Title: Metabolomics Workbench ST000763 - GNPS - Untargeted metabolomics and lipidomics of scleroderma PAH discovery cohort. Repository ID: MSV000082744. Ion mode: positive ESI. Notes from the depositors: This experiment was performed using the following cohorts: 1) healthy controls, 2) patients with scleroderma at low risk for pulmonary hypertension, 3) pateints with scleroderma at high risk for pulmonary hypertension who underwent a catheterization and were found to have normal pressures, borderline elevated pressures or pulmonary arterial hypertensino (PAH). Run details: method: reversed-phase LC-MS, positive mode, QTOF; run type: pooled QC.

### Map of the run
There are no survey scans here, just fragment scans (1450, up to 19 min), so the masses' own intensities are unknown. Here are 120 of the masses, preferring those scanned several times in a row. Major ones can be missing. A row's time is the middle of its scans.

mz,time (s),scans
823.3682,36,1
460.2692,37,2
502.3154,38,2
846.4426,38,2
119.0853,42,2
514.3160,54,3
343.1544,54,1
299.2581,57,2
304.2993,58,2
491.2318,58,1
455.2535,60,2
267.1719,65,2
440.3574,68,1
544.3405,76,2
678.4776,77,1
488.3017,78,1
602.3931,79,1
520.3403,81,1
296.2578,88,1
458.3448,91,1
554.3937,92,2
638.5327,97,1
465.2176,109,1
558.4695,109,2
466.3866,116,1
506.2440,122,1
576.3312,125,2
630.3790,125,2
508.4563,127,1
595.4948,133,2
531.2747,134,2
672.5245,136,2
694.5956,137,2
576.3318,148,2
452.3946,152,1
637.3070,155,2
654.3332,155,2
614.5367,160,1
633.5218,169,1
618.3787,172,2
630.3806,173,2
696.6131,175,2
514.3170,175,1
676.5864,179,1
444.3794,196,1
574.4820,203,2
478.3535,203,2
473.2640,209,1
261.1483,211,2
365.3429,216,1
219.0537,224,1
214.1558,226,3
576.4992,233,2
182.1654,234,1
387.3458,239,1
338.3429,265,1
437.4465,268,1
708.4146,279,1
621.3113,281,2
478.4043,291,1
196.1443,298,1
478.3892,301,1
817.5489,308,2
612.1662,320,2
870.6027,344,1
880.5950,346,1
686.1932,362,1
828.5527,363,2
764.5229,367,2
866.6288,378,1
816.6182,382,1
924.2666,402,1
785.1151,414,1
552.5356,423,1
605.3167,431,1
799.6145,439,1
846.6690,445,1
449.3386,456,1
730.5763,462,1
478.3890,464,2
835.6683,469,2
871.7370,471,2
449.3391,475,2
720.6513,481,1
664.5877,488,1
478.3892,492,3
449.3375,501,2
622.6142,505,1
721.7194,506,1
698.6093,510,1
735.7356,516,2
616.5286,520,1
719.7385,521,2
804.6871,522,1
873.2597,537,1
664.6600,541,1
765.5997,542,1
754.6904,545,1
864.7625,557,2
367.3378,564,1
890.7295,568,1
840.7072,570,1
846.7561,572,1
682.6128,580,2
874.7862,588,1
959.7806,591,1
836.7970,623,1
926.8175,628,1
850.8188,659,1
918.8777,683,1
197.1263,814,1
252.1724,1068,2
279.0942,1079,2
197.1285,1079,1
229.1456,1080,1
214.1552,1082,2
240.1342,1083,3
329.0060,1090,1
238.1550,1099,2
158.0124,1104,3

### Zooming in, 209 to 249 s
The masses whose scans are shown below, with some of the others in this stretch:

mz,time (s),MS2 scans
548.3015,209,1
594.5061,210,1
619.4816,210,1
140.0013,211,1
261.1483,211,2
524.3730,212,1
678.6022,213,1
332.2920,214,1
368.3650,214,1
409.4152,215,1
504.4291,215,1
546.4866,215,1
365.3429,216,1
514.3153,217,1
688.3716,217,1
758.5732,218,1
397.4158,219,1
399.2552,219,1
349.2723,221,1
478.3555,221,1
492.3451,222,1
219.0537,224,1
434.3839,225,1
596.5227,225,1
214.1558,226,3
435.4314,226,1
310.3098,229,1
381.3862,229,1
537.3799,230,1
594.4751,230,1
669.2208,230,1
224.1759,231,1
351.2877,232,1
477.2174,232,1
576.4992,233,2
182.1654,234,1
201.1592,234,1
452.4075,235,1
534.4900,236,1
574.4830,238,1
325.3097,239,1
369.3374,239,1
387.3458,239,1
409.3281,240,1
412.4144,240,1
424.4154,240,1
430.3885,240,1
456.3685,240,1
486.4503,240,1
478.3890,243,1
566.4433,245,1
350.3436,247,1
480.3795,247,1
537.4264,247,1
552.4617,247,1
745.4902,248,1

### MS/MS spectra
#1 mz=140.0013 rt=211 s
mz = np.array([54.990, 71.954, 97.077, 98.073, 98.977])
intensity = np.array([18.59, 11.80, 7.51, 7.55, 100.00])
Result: Reads as inorganic or metal-containing ion. Confidence 0.80.

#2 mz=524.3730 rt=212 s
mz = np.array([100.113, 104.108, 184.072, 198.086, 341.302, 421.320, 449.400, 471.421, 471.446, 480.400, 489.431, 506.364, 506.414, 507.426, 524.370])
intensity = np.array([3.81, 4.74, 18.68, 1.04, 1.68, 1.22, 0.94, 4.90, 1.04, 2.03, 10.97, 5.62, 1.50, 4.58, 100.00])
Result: Neutral losses: H2O to 506.364. Assigned ions: 506.364 C26H53NO6P+, 104.108 C5H14NO+. Ion formula C26H55NO7P+; adduct and structure open.

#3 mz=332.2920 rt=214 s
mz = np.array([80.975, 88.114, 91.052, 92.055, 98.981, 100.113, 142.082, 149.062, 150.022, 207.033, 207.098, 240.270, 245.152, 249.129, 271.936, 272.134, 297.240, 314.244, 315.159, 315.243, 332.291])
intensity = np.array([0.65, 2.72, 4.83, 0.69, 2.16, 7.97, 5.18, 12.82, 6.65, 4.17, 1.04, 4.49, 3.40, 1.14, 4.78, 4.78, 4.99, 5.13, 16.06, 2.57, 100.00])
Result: Best ion formula, uncertain: C20H39NNaO+. Another ion of the same compound would help confirm this.

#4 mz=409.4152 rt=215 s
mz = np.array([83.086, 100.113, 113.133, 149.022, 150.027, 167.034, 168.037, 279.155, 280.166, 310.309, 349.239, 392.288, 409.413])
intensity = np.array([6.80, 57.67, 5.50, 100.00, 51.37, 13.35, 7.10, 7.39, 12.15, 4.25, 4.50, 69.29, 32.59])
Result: Small ions: 113.133 C8H17+, 100.113 C6H14N+, 83.086 C6H11+. No formula scored well. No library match.

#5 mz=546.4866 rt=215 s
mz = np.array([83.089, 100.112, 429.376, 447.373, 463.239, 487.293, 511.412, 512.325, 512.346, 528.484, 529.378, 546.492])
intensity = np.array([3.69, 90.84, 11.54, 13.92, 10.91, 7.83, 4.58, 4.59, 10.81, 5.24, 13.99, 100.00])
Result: Small ions: 100.112 C6H14N+. Formula candidates: C35H64NO3+ 0.14. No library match.

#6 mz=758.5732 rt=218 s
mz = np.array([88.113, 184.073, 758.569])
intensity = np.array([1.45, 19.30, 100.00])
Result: Best ion formula, uncertain: C42H81NO8P+. A better scan would help confirm this. Confidence 0.58.

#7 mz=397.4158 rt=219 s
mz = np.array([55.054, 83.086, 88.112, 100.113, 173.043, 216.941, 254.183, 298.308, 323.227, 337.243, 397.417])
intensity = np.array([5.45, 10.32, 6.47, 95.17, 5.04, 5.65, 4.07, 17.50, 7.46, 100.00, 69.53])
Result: Small ions: 88.112 C5H14N+, 83.086 C6H11+, 55.054 C4H7+. No formula scored well. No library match.

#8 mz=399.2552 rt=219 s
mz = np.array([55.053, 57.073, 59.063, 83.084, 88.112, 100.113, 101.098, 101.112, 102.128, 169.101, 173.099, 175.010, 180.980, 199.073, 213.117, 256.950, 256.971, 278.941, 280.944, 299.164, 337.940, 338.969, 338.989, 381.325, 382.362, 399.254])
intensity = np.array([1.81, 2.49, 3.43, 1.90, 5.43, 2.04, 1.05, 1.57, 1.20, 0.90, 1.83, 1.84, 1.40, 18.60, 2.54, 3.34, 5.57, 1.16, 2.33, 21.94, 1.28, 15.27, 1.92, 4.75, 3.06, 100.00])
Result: Small ions: 102.128 C6H16N+, 88.112 C5H14N+. No formula scored well. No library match.

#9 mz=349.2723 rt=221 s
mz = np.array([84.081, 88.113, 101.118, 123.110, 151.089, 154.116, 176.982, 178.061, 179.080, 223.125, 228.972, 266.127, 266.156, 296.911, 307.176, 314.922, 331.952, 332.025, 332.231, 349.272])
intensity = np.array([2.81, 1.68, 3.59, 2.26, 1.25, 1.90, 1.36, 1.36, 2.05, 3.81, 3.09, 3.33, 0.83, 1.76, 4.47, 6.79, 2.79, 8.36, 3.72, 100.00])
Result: Small ions: 88.113 C5H14N+, 84.081 C5H10N+. Commonly read as 84.081 (lysine or pipecolate immonium), though other structures fit. No formula scored well. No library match.

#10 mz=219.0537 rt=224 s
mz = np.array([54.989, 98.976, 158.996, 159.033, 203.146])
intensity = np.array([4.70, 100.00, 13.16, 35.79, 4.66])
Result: Reads as metal adduct ion. Confidence 0.60.

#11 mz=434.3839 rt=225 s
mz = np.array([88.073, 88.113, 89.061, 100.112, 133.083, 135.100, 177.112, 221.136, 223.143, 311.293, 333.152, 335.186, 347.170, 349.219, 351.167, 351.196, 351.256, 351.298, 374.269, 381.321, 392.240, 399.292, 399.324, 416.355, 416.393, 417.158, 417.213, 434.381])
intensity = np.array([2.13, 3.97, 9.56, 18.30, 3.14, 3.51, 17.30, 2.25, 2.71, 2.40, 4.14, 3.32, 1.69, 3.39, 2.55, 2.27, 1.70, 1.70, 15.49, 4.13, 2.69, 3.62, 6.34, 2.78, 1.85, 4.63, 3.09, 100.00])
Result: Small ions: 100.112 C6H14N+, 88.113 C5H14N+. No formula scored well. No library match.

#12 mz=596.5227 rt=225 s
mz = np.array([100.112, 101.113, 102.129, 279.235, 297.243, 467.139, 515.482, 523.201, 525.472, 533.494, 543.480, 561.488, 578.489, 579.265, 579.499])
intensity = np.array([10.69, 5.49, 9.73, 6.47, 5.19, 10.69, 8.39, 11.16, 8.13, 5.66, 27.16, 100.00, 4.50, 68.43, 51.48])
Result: Neutral losses: NH3 to 579.499, H2O + NH3 to 561.488. Best ion formula, uncertain: C36H70NO5+. Another ion of the same compound would help confirm this. Confidence 0.61.

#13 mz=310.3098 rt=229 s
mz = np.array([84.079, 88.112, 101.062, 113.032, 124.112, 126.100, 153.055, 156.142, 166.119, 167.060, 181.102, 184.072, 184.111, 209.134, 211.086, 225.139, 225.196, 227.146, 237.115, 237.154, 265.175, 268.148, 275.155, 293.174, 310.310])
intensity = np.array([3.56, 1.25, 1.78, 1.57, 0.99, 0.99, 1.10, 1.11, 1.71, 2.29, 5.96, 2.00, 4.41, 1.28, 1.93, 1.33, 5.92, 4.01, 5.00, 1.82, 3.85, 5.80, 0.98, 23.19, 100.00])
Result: Best ion formula, uncertain: C20H40NO+. May be an in-source fragment.

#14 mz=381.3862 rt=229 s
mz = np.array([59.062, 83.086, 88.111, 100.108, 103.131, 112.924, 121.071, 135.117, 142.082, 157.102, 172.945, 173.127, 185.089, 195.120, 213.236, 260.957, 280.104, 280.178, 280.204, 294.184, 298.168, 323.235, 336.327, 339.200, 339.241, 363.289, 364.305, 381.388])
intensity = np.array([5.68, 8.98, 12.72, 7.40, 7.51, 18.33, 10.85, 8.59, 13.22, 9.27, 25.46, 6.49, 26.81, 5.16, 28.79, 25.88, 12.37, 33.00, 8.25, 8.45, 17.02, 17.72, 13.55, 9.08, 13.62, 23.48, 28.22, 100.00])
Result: Neutral losses: C2H7N to 336.327. Small ions: 157.102 C12H13+, 135.117 C10H15+, 83.086 C6H11+. No formula scored well. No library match.

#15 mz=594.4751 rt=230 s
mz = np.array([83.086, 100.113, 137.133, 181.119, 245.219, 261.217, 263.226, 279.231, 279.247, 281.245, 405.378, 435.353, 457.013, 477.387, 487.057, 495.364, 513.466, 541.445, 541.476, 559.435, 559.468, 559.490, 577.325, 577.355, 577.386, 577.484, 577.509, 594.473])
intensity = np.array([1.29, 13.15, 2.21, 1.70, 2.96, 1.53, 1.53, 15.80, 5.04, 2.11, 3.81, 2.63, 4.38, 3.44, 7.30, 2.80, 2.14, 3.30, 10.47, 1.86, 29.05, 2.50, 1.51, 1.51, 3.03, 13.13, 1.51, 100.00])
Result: Small ions: 137.133 C10H17+, 100.113 C6H14N+. No formula scored well. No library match.

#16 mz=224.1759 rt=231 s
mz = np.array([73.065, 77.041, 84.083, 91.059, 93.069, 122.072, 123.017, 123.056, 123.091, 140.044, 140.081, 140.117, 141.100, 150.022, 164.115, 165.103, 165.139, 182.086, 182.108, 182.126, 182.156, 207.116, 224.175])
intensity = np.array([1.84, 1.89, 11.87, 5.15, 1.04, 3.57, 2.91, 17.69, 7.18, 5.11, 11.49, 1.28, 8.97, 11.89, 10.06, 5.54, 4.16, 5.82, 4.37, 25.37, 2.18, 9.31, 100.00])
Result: Neutral losses: C3H9N to 165.103. Small ions: 165.139 C10H17N2+, 123.091 C7H11N2+. No formula scored well. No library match.

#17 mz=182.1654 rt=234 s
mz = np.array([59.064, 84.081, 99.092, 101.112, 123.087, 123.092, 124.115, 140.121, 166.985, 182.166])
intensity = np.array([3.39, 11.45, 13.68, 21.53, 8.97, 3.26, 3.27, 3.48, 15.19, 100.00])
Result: Neutral losses: C3H9N to 123.092. Best ion formula, uncertain: C10H20N3+. A better scan would help confirm this.

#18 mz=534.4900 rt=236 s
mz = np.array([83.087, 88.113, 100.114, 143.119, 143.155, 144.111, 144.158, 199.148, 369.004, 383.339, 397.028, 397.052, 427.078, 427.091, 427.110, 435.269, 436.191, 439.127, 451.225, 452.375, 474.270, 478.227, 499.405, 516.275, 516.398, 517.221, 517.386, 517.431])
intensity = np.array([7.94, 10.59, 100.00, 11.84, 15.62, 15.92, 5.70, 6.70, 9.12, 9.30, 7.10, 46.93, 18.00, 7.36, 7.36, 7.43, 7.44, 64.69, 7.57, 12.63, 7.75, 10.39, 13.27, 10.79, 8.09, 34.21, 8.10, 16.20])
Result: Small ions: 143.155 C8H19N2+, 88.113 C5H14N+. No formula scored well. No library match.

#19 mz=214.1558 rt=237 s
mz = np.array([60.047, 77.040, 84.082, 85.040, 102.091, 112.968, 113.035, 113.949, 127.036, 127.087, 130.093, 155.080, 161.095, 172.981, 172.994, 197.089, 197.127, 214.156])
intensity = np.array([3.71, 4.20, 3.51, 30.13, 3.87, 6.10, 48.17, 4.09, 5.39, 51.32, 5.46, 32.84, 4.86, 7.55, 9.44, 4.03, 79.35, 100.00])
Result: Likely formula C10H19N3O2 ([M+H]+, ion C10H20N3O2+). A better scan would help confirm this. Confidence 0.73.

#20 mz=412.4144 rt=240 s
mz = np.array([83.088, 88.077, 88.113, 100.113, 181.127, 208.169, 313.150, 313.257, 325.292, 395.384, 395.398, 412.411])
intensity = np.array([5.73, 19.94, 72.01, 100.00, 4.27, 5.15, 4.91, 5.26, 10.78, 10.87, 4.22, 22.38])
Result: Best ion formula, uncertain: C26H54NO2+. A better scan would help confirm this. Confidence 0.89.

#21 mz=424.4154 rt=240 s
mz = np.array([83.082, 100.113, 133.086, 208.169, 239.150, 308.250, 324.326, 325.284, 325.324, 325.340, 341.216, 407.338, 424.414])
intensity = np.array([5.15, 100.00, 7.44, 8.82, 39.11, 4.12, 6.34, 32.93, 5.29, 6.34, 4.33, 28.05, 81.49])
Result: Best ion formula, uncertain: C27H54NO2+.

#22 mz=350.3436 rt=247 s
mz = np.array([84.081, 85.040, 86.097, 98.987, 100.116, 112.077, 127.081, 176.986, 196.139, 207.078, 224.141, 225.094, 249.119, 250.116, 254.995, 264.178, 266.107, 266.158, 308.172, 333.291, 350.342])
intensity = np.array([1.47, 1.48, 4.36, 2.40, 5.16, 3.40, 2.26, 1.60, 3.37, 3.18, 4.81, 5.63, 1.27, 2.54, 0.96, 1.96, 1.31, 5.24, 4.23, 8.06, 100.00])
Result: Small ions: 86.097 C5H12N+, 85.040 C3H5N2O+, 84.081 C5H10N+. Commonly read as 86.097 (leucine or isoleucine immonium), 84.081 (lysine or pipecolate immonium), though other structures fit. No formula scored well. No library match.

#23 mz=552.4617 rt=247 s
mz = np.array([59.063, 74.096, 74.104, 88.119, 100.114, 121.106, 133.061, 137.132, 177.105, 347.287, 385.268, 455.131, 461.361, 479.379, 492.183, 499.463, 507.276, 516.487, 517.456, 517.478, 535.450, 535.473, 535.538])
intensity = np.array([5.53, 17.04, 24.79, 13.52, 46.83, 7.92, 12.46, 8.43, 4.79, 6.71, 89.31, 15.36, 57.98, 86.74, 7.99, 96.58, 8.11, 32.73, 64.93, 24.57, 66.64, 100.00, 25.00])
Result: Neutral losses: HCl to 516.487. Small ions: 137.132 C10H17+, 74.096 C4H12N+. No formula scored well. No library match.

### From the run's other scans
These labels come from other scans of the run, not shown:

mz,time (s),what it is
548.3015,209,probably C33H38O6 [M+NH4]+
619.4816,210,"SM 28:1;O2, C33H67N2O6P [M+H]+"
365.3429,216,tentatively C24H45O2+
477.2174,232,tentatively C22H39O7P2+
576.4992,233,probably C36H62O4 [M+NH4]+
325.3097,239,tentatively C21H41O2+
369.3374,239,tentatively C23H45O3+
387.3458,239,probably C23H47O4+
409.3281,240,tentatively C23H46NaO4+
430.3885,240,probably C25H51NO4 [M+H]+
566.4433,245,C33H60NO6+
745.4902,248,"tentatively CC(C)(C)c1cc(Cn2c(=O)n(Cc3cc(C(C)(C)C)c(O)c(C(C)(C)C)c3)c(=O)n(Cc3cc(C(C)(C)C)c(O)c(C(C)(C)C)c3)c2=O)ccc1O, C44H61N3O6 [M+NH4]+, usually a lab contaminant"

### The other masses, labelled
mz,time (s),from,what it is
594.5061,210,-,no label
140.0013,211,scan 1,probably an inorganic or metal-containing ion
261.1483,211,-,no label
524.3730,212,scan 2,probably C26H55NO7P+
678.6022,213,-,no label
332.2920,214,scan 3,tentatively C20H39NNaO+
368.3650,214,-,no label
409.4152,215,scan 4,no label
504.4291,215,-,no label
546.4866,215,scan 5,no label
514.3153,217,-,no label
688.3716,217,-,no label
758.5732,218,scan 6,tentatively C42H81NO8P+
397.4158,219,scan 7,no label
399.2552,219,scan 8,no label
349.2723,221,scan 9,no label
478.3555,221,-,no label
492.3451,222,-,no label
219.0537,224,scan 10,probably a metal adduct ion
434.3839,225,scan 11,no label
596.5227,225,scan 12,tentatively C36H70NO5+
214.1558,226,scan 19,probably C10H19N3O2 [M+H]+
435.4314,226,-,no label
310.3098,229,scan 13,tentatively C20H40NO+
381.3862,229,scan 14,no label
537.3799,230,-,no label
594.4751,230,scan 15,no label
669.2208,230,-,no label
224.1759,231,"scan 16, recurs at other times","no label (perhaps background, or a peak's tail)"
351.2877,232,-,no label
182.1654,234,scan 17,tentatively C10H20N3+
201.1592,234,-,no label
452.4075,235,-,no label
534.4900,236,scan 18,no label
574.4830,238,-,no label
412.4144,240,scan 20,tentatively C26H54NO2+
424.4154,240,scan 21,tentatively C27H54NO2+
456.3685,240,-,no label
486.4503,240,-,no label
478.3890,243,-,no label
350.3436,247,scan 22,no label
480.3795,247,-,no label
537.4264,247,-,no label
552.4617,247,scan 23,no label